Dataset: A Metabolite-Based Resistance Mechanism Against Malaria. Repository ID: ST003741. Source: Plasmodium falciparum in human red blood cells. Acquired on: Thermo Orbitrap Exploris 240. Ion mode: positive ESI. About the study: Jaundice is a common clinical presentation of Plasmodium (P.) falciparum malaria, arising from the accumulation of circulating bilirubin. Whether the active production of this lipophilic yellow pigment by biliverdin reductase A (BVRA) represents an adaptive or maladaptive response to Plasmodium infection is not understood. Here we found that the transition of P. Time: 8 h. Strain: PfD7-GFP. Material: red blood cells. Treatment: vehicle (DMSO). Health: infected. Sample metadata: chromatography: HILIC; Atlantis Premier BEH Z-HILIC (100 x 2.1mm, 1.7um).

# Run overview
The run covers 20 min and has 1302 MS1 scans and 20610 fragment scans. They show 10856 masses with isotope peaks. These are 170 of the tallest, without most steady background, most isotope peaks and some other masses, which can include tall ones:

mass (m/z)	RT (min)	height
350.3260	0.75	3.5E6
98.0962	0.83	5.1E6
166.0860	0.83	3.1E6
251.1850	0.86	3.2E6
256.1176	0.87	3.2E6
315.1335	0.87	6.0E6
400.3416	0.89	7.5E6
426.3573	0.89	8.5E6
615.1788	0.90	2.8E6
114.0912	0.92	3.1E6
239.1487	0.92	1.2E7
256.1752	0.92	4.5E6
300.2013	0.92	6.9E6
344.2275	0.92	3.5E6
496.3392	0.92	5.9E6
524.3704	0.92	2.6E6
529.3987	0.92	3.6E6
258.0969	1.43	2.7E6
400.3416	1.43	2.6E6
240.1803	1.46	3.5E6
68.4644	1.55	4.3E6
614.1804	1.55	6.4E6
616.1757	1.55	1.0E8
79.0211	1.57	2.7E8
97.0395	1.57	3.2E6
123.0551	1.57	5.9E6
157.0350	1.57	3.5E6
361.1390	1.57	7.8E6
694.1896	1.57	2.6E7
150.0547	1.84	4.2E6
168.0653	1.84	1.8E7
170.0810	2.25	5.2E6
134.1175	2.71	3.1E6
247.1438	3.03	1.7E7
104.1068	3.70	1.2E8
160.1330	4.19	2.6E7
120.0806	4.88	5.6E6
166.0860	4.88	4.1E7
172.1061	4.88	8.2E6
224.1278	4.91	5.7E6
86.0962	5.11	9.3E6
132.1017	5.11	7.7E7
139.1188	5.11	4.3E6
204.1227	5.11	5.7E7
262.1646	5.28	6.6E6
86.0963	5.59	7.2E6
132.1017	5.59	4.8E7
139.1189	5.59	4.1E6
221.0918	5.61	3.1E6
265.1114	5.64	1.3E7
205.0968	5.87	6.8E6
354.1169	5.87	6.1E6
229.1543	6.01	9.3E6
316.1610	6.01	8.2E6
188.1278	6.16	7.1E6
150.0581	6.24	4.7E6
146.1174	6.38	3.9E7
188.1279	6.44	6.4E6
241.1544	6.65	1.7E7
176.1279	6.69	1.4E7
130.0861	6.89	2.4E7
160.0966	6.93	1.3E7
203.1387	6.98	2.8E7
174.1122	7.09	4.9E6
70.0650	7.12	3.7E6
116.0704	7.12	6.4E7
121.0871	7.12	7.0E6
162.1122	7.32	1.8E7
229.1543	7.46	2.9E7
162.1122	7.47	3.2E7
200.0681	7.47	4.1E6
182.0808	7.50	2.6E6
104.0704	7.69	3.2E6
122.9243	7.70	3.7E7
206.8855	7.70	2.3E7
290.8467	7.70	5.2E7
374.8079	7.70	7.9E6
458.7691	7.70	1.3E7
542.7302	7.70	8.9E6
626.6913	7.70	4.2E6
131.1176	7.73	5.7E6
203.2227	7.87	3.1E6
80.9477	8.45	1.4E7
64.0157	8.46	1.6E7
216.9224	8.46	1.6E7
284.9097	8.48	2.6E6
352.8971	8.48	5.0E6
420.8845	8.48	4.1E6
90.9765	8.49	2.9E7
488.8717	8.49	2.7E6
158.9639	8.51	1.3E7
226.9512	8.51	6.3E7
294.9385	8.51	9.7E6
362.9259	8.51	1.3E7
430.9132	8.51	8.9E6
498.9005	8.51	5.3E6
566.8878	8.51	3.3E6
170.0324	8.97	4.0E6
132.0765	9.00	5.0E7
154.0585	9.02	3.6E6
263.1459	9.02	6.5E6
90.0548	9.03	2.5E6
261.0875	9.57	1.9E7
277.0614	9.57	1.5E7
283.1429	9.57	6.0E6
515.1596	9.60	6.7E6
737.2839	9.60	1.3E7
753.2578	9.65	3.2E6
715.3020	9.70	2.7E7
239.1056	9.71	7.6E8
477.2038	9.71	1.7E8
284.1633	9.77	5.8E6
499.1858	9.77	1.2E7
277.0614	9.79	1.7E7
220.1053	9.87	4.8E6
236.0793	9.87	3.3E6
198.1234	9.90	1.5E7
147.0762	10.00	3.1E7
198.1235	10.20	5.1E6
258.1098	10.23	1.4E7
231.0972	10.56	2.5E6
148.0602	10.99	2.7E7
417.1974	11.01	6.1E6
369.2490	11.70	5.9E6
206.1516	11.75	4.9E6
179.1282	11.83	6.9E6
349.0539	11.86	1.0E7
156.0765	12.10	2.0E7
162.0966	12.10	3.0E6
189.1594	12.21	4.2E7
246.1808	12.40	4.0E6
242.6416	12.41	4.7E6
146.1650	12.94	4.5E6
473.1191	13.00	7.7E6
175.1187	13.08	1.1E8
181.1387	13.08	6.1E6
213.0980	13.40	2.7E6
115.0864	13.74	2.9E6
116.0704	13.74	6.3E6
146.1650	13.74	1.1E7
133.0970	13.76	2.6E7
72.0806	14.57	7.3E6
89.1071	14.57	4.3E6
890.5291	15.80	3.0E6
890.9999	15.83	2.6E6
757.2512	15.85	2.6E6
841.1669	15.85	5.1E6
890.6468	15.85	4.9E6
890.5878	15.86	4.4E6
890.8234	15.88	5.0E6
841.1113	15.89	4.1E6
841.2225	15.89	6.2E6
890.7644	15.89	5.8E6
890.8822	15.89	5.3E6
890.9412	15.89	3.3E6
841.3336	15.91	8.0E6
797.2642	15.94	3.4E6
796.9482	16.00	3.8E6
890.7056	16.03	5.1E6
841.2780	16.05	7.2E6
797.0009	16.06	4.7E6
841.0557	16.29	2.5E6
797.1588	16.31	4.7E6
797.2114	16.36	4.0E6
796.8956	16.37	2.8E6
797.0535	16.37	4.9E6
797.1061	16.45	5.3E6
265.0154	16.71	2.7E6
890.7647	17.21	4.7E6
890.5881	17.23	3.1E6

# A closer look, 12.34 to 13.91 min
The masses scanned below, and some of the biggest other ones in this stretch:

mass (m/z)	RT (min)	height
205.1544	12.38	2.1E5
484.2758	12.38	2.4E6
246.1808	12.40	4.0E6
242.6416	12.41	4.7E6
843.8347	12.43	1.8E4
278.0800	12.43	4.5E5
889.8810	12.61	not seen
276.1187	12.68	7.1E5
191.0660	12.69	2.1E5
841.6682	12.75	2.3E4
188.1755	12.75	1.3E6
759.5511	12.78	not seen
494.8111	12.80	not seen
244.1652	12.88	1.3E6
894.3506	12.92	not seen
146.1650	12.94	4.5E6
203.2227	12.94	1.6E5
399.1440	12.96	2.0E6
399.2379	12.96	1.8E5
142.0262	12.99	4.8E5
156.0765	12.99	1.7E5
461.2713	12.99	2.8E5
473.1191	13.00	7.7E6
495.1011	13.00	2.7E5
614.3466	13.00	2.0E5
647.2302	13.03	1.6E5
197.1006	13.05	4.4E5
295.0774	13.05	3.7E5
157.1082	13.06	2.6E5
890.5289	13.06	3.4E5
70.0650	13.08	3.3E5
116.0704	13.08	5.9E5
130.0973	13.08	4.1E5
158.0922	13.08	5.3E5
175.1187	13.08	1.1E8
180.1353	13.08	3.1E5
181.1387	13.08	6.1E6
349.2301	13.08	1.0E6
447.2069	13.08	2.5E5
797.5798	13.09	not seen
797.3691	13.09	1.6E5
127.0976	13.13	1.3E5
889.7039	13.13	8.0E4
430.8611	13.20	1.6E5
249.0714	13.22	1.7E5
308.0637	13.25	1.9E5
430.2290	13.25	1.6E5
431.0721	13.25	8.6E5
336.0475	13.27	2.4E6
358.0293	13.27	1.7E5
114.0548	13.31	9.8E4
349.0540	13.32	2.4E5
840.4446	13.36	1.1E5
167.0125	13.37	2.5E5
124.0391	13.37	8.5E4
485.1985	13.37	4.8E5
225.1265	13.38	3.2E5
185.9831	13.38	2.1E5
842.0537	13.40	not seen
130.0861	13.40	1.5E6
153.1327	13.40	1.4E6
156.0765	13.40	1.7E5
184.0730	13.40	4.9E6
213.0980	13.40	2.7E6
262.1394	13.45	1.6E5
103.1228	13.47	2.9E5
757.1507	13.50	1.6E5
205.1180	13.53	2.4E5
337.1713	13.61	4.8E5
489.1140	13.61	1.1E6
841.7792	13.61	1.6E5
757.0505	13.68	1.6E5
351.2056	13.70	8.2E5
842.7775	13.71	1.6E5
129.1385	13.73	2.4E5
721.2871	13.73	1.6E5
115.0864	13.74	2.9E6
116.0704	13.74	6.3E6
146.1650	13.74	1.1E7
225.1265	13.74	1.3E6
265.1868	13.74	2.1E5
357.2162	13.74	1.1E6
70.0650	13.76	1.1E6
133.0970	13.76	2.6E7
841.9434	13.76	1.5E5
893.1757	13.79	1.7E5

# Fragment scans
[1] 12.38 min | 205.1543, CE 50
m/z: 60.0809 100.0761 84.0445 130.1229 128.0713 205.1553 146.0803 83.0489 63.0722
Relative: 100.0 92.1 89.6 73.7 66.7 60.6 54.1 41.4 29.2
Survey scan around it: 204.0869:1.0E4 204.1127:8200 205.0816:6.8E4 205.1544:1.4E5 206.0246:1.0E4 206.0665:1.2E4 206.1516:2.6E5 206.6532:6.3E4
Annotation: Ion formula C9H21N2O3+; adduct and structure open.
Ranked candidates for C9H20N2O3 [M+H]+: 0.38 3-Hydroxy-N6,N6,N6-trimethyl-lysine, C[N+](C)(C)CCCC(O)C(N)C(=O)[O-]; 0.62 something else
Annotated peaks: 205.1553: C9H21N2O3+ precursor; 146.0803: C6H12NO3+; 130.1229: C7H16NO+; 128.0713: C6H10NO2+; 100.0761: C5H10NO+; 84.0445: C4H6NO+; 83.0489: C5H7O+; 60.0809: C3H10N+

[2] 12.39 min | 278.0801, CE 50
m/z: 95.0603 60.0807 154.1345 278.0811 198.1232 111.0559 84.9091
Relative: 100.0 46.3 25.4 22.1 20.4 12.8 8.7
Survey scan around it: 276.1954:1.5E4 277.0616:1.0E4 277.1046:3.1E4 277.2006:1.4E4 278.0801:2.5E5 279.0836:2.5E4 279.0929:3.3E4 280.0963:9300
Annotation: C9H16N3O5S+; most likely C9H16N3O5S as [M]+. No structure assigned.
Ranked candidates: 0.15 C[N+](C)(C)C(Cc1cnc(S(=O)(=O)O)[nH]1)C(=O)[O-] as [M]+; 0.09 C[N+](C)(C)C(Cc1cn(S(=O)(=O)O)cn1)C(=O)O as [M]+ (in silico); 0.76 something else
Annotated peaks: 278.0811: C9H16N3O5S+ precursor; 198.1232: C9H16N3O2+; 154.1345: C8H16N3+; 111.0559: C5H7N2O+; 95.0603: C5H7N2+; 60.0807: C3H10N+

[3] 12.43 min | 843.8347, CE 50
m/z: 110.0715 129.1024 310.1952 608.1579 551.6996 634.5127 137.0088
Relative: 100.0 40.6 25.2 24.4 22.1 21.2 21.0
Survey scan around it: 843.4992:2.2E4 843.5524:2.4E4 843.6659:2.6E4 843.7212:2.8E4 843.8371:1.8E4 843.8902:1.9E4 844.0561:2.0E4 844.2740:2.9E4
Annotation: By mass alone: 129.1024 C6H13N2O+, 110.0715 C5H8N3+. Possible markers: 110.0715 (histidine immonium). No formula scored well. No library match. The spectrum may be mixed.

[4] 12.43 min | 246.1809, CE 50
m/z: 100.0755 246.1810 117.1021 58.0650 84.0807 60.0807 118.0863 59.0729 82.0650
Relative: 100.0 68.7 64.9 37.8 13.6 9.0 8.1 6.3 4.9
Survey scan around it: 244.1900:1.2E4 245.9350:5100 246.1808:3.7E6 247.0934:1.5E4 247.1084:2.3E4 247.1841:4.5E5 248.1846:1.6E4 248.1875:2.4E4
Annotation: Ion formula C11H24N3O3+; adduct and structure open. Likely class: Carboxylic acids and derivatives.
Ranked candidates for C11H24N3O3 [M]+: 0.22 C[N+](C)(C)CC(=O)NCCCCC(N)C(=O)O; 0.12 C[N+](C)(C)CC(=O)NC(CCCCN)C(=O)O (in silico); 0.66 something else
Annotated peaks: 246.1810: C11H24N3O3+ precursor; 118.0863: C5H12NO2+; 117.1021: C5H13N2O+; 100.0755: C5H10NO+; 84.0807: C5H10N+; 82.0650: C5H8N+; 60.0807: C3H10N+; 58.0650: C3H8N+

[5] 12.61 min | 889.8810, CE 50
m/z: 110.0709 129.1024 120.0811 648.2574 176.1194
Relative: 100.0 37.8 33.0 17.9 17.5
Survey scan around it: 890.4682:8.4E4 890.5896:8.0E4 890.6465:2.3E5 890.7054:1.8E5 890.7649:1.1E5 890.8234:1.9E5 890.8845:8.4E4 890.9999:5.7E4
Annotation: By mass alone: 129.1024 C6H13N2O+, 120.0811 C8H10N+, 110.0709 C5H8N3+. Possible markers: 120.0811 (phenylalanine immonium), 110.0709 (histidine immonium). No formula scored well. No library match.

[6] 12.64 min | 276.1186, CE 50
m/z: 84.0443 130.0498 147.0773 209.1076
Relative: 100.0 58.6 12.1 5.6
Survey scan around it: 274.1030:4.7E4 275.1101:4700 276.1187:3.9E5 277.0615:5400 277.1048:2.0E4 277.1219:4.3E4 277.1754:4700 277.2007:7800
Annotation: Ion formula C10H18N3O6+; adduct and structure open.
Annotated peaks: 147.0773: C5H11N2O3+; 130.0498: C5H8NO3+; 84.0443: C4H6NO+

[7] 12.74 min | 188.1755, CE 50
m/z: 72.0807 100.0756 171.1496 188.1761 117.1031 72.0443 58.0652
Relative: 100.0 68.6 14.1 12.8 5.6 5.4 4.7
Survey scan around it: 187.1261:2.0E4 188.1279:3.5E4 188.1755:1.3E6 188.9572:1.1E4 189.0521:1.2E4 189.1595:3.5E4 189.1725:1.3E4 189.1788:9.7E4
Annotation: N1-Acetylspermidine, C9H21N3O, [M+H]+, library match (level 2). SMILES CC(=O)NCCCNCCCCN.
Annotated peaks: 188.1761: C9H22N3O+ precursor; 171.1496: C9H19N2O+; 117.1031: C5H13N2O+; 100.0756: C5H10NO+; 72.0807: C4H10N+; 72.0443: C3H6NO+; 58.0652: C3H8N+

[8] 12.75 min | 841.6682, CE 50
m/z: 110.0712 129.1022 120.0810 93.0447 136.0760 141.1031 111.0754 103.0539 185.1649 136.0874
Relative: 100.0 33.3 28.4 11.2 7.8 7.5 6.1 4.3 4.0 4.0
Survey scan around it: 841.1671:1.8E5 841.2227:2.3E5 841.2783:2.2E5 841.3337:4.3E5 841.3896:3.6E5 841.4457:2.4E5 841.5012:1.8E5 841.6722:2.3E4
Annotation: By mass alone: 136.0760 C8H10NO+, 129.1022 C6H13N2O+, 120.0810 C8H10N+, 110.0712 C5H8N3+, 93.0447 C5H5N2+. Possible markers: 120.0810 (phenylalanine immonium), 110.0712 (histidine immonium). No formula scored well. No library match. The spectrum may be mixed.

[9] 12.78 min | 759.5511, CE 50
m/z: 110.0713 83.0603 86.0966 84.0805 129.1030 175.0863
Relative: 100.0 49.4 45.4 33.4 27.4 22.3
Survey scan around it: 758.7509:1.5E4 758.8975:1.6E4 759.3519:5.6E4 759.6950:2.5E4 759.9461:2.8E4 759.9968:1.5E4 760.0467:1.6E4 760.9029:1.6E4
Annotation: By mass alone: 110.0713 C5H8N3+, 86.0966 C5H12N+, 84.0805 C5H10N+, 83.0603 C4H7N2+. Possible markers: 110.0713 (histidine immonium), 86.0966 (leucine or isoleucine immonium), 84.0805 (lysine or pipecolate immonium). No formula scored well. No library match.

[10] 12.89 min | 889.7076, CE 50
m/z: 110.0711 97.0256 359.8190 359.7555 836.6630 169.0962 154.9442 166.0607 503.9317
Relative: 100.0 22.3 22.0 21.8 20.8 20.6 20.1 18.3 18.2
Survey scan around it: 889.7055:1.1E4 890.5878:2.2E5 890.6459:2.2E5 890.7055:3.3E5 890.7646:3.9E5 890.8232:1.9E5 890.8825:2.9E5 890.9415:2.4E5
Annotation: By mass alone: 166.0607 C7H8N3O2+, 110.0711 C5H8N3+. Possible markers: 110.0711 (histidine immonium). No formula scored well. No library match. The spectrum may be mixed.

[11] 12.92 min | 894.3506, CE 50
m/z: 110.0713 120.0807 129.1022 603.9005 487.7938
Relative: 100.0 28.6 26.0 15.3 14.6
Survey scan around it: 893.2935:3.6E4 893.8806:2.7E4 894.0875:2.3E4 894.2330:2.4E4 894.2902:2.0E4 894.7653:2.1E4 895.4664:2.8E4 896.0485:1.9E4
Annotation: By mass alone: 129.1022 C6H13N2O+, 120.0807 C8H10N+, 110.0713 C5H8N3+. Possible markers: 120.0807 (phenylalanine immonium), 110.0713 (histidine immonium). No formula scored well. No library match.

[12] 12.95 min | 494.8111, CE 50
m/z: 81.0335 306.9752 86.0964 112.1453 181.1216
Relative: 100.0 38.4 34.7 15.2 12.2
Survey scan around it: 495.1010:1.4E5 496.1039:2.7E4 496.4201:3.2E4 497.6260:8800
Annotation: By mass alone: 86.0964 C5H12N+, 81.0335 C5H5O+. Possible markers: 86.0964 (leucine or isoleucine immonium). No formula scored well. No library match.

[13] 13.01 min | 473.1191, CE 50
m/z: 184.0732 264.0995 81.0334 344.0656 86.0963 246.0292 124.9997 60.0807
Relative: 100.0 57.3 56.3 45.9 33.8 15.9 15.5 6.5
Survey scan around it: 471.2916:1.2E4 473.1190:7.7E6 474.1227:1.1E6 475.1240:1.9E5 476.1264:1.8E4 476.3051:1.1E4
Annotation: C14H27N4O10P2+; most likely C14H26N4O10P2 as [M+H]+. No structure assigned.
Ranked candidates for C14H26N4O10P2 [M+H]+: 0.31 C[N+](C)(C)CCOP(=O)(O)OP(=O)([O-])OCC1OC(n2ccc(N)nc2=O)CC1O; 0.69 something else
Annotated peaks: 344.0656: C10H20NO8P2+; 264.0995: C10H19NO5P+; 184.0732: C5H15NO4P+; 124.9997: C2H6O4P+; 86.0963: C5H12N+; 81.0334: C5H5O+; 60.0807: C3H10N+

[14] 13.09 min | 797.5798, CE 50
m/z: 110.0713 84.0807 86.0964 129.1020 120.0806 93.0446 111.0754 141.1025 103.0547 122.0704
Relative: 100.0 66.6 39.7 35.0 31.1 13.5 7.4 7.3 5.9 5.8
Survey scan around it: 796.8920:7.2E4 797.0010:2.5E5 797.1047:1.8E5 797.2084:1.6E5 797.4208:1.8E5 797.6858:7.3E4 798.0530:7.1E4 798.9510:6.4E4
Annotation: By mass alone: 141.1025 C7H13N2O+, 129.1020 C6H13N2O+, 120.0806 C8H10N+, 110.0713 C5H8N3+, 103.0547 C8H7+, 93.0446 C5H5N2+, 86.0964 C5H12N+, 84.0807 C5H10N+. Possible markers: 120.0806 (phenylalanine immonium), 110.0713 (histidine immonium), 86.0964 (leucine or isoleucine immonium). No formula scored well. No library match.

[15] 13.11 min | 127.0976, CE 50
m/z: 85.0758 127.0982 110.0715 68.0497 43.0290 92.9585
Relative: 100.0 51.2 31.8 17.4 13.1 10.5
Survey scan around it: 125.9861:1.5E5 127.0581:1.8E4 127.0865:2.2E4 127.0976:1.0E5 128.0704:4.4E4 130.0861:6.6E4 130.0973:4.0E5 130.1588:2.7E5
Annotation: C5H11N4+; most likely C5H10N4 as [M+H]+. No structure assigned.
Ranked candidates for C5H10N4 [M+H]+: 0.49 2-(3-cyanopropyl)guanidine, N#CCCCN=C(N)N; 0.04 5,6-dihydro-1H-pyridazine-2-carboximidamide, N=C(N)N1C=CCCN1; 0.47 something else
Annotated peaks: 127.0982: C5H11N4+ precursor; 110.0715: C5H8N3+; 85.0758: C4H9N2+; 68.0497: C4H6N+

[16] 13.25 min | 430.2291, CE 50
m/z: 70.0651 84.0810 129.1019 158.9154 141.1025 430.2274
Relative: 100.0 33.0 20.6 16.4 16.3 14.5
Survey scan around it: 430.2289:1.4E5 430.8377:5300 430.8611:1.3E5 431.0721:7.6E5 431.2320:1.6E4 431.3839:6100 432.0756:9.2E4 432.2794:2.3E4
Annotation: C18H32N5O7+; most likely C18H31N5O7 as [M+H]+. No structure assigned.
Annotated peaks: 430.2274: C18H32N5O7+ precursor; 141.1025: C7H13N2O+; 129.1019: C6H13N2O+; 84.0810: C5H10N+; 70.0651: C4H8N+

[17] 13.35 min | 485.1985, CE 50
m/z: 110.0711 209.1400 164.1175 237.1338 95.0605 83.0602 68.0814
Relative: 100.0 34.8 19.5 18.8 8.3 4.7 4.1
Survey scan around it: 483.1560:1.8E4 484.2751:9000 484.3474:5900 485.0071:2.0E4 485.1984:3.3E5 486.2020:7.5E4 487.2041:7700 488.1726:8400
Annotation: C19H29N6O9+; most likely C19H28N6O9 as [M+H]+. No structure assigned. Likely class: Polypeptides.
Ranked candidates for C19H28N6O9 [M+H]+: 0.14 CC(C)C(NC(=O)C(N)Cc1cnc[nH]1)C(=O)NC(CC(=O)O)C(=O)NC(CC(=O)O)C(=O)O (in silico); 0.86 something else
Annotated peaks: 209.1400: C10H17N4O+; 164.1175: C9H14N3+; 110.0711: C5H8N3+; 95.0605: C5H7N2+; 83.0602: C4H7N2+

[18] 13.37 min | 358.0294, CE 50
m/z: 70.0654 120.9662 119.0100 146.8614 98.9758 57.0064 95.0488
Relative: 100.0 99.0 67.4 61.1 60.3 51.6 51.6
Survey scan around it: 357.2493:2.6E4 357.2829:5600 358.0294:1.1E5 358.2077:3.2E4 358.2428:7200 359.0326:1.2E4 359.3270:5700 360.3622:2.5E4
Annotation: Tentative composition C11H14NNaO9P+. A better scan would help confirm this. Much of the strong signal is not assigned to this ion.

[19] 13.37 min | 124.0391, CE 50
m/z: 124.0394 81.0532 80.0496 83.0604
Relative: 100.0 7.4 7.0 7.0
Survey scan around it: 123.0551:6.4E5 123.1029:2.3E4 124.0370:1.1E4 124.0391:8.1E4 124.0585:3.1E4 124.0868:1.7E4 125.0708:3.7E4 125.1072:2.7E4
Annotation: C6H6NO2+; most likely C6H5NO2 as [M+H]+. No structure assigned.

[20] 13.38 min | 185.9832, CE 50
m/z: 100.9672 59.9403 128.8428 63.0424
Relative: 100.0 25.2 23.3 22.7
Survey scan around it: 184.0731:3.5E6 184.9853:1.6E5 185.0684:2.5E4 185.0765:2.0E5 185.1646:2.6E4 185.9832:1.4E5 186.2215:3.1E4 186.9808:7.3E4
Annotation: Likely inorganic or metal-containing ion.

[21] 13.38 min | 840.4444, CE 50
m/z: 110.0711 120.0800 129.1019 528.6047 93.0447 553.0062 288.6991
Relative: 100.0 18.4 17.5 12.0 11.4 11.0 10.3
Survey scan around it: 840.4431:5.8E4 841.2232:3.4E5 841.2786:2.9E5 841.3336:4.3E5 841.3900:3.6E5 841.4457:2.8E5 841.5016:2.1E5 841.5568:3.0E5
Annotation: By mass alone: 129.1019 C6H13N2O+, 110.0711 C5H8N3+, 93.0447 C5H5N2+. Possible markers: 110.0711 (histidine immonium). No formula scored well. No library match. The spectrum may be mixed.

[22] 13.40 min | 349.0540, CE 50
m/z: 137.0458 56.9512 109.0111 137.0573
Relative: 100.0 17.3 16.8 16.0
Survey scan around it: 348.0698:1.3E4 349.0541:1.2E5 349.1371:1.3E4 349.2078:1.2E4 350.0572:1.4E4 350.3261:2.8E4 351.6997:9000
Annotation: Tentatively Inosine-5'-monophosphate, O=c1nc[nH]c2c1ncn2C1OC(COP(=O)(O)O)C(O)C1O or a related isomer (C10H13N4O8P, [M+H]+).
Ranked candidates for C10H13N4O8P [M+H]+: 0.36 Inosine-5'-monophosphate, O=c1nc[nH]c2c1ncn2C1OC(COP(=O)(O)O)C(O)C1O; 0.64 something else
Annotated peaks: 137.0573: C6H7N3O+•; 137.0458: C5H5N4O+

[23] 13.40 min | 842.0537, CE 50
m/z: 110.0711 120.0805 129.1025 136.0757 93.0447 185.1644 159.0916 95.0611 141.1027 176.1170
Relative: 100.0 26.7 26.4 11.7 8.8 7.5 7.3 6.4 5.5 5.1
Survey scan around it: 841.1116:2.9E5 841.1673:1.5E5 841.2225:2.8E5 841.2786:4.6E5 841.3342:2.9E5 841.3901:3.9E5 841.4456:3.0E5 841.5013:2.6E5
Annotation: By mass alone: 159.0916 C10H11N2+, 136.0757 C8H10NO+, 129.1025 C6H13N2O+, 120.0805 C8H10N+, 110.0711 C5H8N3+, 93.0447 C5H5N2+. Possible markers: 120.0805 (phenylalanine immonium), 110.0711 (histidine immonium). No formula scored well. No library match.

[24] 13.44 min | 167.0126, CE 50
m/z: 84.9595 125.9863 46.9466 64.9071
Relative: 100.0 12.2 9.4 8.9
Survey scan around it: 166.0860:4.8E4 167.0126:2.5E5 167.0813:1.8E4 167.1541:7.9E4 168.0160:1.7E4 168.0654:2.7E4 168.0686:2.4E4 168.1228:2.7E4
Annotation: Likely inorganic or metal-containing ion.

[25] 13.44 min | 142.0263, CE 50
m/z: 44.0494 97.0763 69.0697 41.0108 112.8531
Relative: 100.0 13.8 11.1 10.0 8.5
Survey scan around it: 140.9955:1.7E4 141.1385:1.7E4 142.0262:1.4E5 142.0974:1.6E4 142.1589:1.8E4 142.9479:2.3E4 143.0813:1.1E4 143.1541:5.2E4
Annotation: C2H9NO4P+; most likely C2H8NO4P as [M+H]+. No structure assigned.
Ranked candidates for C2H8NO4P [M+H]+: 0.20 Ethanolamine phosphate, NCCOP(=O)(O)O; 0.80 something else
Annotated peaks: 44.0494: C2H6N+

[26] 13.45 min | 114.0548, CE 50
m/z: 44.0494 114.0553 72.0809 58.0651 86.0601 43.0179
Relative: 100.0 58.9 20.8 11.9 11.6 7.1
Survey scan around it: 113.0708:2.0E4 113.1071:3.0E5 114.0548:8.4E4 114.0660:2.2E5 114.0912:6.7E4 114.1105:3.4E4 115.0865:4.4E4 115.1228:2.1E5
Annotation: Ion formula C5H8NO2+; adduct and structure open. The spectrum may be mixed.
Ranked candidates: 0.27 N-acetylalanine, CC(=O)NC(C)C(=O)O as [M+H-H2O]+; 0.04 1-methylpyrrole-2,4-diol, Cn1cc(O)cc1O as [M+H]+; 0.69 something else
Annotated peaks: 114.0553: C5H8NO2+ precursor; 86.0601: C4H8NO+; 58.0651: C3H8N+; 44.0494: C2H6N+; 43.0179: C2H3O+

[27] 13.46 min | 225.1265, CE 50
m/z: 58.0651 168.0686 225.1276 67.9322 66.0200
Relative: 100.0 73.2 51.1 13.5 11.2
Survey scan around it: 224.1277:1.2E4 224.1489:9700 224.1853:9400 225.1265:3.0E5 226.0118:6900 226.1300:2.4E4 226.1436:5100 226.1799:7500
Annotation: C8H21N2O3S+; most likely C8H20N2O3S as [M+H]+. No structure assigned.
Annotated peaks: 225.1276: C8H21N2O3S+ precursor; 168.0686: C5H14NO3S+; 58.0651: C3H8N+

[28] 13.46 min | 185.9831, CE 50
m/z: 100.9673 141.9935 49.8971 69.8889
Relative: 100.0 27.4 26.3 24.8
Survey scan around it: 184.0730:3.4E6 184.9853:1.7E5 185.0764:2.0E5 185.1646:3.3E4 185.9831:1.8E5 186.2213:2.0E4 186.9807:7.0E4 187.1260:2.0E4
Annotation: Likely inorganic or metal-containing ion.

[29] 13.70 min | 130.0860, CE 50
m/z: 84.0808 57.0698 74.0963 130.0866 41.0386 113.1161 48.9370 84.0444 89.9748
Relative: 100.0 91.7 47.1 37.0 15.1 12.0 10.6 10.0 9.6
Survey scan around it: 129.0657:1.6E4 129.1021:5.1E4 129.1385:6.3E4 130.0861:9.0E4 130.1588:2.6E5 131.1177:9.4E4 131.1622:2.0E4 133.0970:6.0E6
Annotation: C6H12NO2+; most likely C6H11NO2 as [M+H]+. No structure assigned.
Ranked candidates for C6H11NO2 [M+H]+: 0.21 Pipecolic acid, O=C(O)C1CCCCN1; 0.03 2-imino-4-methylpentanoic acid, CC(C)CC(=N)C(=O)O; 0.76 something else
Annotated peaks: 130.0866: C6H12NO2+ precursor; 84.0808: C5H10N+; 84.0444: C4H6NO+; 74.0963: C4H12N+; 57.0698: C4H9+; 41.0386: C3H5+

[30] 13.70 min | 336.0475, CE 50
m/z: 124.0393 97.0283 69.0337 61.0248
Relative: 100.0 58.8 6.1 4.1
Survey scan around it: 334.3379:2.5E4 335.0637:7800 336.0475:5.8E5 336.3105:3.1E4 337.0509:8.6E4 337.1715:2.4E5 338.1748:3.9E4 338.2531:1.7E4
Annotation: C11H14NO9P, seen as [M+H]+; assigned to nicotinate mononucleotide, O=C([O-])c1ccc[n+](C2OC(COP(=O)(O)O)C(O)C2O)c1.
Ranked candidates for C11H14NO9P [M+H]+: 0.95 nicotinate mononucleotide, O=C([O-])c1ccc[n+](C2OC(COP(=O)(O)O)C(O)C2O)c1; 0.05 something else
Annotated peaks: 124.0393: C6H6NO2+; 97.0283: C5H5O2+; 69.0337: C4H5O+

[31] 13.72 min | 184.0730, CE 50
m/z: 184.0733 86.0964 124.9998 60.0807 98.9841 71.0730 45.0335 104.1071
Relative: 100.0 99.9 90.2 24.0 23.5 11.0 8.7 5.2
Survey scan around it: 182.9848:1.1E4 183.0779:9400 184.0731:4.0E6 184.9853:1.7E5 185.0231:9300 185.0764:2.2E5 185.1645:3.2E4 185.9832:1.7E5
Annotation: Ion formula C5H15NO4P+; adduct and structure open. Possibly formed in the source.
Annotated peaks: 184.0733: C5H15NO4P+ precursor; 124.9998: C2H6O4P+; 104.1071: C5H14NO+; 98.9841: H4O4P+; 86.0964: C5H12N+; 60.0807: C3H10N+; 45.0335: C2H5O+

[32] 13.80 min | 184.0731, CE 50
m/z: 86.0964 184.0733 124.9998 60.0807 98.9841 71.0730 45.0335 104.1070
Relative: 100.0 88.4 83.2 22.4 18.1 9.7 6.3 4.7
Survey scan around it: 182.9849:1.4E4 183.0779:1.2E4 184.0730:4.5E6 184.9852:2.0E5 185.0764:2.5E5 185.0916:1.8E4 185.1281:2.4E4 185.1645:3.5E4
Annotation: Ion formula C5H15NO4P+; adduct and structure open.
Annotated peaks: 184.0733: C5H15NO4P+ precursor; 124.9998: C2H6O4P+; 104.1070: C5H14NO+; 98.9841: H4O4P+; 86.0964: C5H12N+; 60.0807: C3H10N+; 45.0335: C2H5O+

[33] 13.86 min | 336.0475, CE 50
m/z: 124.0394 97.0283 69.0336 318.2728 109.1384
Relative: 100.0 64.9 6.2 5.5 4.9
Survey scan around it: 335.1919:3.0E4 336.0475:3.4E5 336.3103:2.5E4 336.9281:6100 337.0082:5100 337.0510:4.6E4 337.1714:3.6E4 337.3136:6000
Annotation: C11H14NO9P, seen as [M+H]+; assigned to nicotinate mononucleotide, O=C([O-])c1ccc[n+](C2OC(COP(=O)(O)O)C(O)C2O)c1.
Ranked candidates for C11H14NO9P [M+H]+: 0.95 nicotinate mononucleotide, O=C([O-])c1ccc[n+](C2OC(COP(=O)(O)O)C(O)C2O)c1; 0.05 something else
Annotated peaks: 124.0394: C6H6NO2+; 97.0283: C5H5O2+; 69.0336: C4H5O+

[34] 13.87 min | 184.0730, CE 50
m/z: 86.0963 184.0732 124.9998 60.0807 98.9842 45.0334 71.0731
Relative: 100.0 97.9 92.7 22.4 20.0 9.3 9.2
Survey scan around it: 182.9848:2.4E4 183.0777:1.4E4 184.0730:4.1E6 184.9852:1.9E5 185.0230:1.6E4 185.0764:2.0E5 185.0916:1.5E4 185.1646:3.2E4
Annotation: Ion formula C5H15NO4P+; adduct and structure open.
Annotated peaks: 184.0732: C5H15NO4P+ precursor; 124.9998: C2H6O4P+; 98.9842: H4O4P+; 86.0963: C5H12N+; 60.0807: C3H10N+; 45.0334: C2H5O+

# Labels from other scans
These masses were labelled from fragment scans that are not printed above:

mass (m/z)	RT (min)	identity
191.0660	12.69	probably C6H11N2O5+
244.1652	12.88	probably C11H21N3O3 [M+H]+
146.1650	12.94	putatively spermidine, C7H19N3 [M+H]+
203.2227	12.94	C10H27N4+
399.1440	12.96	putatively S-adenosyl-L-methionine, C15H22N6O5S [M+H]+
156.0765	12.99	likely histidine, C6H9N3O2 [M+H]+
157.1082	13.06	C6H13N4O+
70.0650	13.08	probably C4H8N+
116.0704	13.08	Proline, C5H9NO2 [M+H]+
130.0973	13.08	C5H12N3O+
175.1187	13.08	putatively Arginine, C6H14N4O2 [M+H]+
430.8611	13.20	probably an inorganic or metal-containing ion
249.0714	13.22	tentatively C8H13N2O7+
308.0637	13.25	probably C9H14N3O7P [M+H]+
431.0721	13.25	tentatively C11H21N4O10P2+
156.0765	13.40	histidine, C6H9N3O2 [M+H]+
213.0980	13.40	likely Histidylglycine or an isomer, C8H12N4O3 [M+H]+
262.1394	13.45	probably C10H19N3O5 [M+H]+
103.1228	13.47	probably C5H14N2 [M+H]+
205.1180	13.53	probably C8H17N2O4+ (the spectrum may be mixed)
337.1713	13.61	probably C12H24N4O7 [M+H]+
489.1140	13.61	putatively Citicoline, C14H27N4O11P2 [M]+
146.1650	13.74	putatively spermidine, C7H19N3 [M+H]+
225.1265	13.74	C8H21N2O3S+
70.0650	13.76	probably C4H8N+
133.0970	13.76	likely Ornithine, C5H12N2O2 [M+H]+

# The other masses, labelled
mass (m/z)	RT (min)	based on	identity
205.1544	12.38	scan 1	C9H21N2O3+
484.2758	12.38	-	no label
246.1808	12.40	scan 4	C11H24N3O3+
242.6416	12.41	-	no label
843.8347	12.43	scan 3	no label
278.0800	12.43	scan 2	probably C9H16N3O5S [M]+
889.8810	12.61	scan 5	no label
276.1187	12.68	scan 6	C10H18N3O6+
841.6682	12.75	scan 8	no label
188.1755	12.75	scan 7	putatively N1-Acetylspermidine, C9H21N3O [M+H]+
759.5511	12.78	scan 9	no label
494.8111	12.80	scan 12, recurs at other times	no label (perhaps background, or a peak's tail)
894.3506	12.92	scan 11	no label
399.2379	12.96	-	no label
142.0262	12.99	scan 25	probably C2H8NO4P [M+H]+
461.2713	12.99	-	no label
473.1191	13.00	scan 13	probably C14H26N4O10P2 [M+H]+
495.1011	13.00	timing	probably [M+Na]+ of the molecule that gives 473.1191 (C14H26N4O10P2)
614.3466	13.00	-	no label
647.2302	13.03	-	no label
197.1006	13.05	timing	probably [M+Na]+ of the molecule that gives 175.1187 (putatively Arginine)
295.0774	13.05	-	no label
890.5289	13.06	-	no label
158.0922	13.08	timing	probably [M+H-NH3]+ of the molecule that gives 175.1187 (putatively Arginine)
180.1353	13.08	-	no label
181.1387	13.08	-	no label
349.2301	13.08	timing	probably [2M+H]+ of the molecule that gives 175.1187 (putatively Arginine)
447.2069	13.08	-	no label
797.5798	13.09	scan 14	no label
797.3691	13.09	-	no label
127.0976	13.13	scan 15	probably C5H10N4 [M+H]+
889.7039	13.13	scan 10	no label
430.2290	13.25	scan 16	probably C18H31N5O7 [M+H]+
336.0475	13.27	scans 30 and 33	nicotinate mononucleotide, C11H14NO9P [M+H]+
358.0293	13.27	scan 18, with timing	probably [M+Na]+ of the molecule that gives 336.0475 (nicotinate mononucleotide)
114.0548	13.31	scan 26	C5H8NO2+ (the spectrum may be mixed)
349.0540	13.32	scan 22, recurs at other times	tentatively Inosine-5'-monophosphate or an isomer, C10H13N4O8P [M+H]+ (perhaps background, or a peak's tail)
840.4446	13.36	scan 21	no label
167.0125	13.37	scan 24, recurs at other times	probably an inorganic or metal-containing ion (perhaps background, or a peak's tail)
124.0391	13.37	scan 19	probably C6H5NO2 [M+H]+
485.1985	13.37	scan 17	probably C19H28N6O9 [M+H]+
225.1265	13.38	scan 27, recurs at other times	probably C8H20N2O3S [M+H]+ (perhaps background, or a peak's tail)
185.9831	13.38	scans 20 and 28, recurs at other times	probably an inorganic or metal-containing ion (perhaps background, or a peak's tail)
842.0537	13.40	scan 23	no label
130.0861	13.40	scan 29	probably C6H11NO2 [M+H]+
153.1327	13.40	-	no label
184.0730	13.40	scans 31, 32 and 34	C5H15NO4P+
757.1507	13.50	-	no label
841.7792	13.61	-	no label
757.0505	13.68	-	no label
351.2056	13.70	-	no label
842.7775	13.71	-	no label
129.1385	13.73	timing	probably [M+H-NH3]+ of the molecule that gives 146.1650 (putatively spermidine)
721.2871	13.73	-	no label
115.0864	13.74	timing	probably [M+H-H2O]+ of the molecule that gives 133.0970 (likely Ornithine)
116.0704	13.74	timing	probably [M+H-NH3]+ of the molecule that gives 133.0970 (likely Ornithine)
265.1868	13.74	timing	probably [2M+H]+ of the molecule that gives 133.0970 (likely Ornithine)
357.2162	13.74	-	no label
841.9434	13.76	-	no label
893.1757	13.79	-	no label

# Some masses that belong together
- At 13.00 min, 2 masses probably come from one molecule, C14H26N4O10P2: 473.1191 [M+H]+ and 495.1011 [M+Na]+.
- At 13.08 min, 4 masses probably come from one molecule, putatively Arginine (C6H14N4O2): 175.1187 [M+H]+, 197.1006 [M+Na]+, 349.2301 [2M+H]+ and 158.0922 [M+H-NH3]+.
- At 13.27 min, 2 masses probably come from one molecule, nicotinate mononucleotide (C11H14NO9P): 336.0475 [M+H]+ and 358.0293 [M+Na]+.
- At 13.74 min, 2 masses probably come from one molecule, putatively spermidine (C7H19N3): 146.1650 [M+H]+ and 129.1385 [M+H-NH3]+.
- At 13.76 min, 4 masses probably come from one molecule, likely Ornithine (C5H12N2O2): 133.0970 [M+H]+, 115.0864 [M+H-H2O]+, 265.1868 [2M+H]+ and 116.0704 [M+H-NH3]+.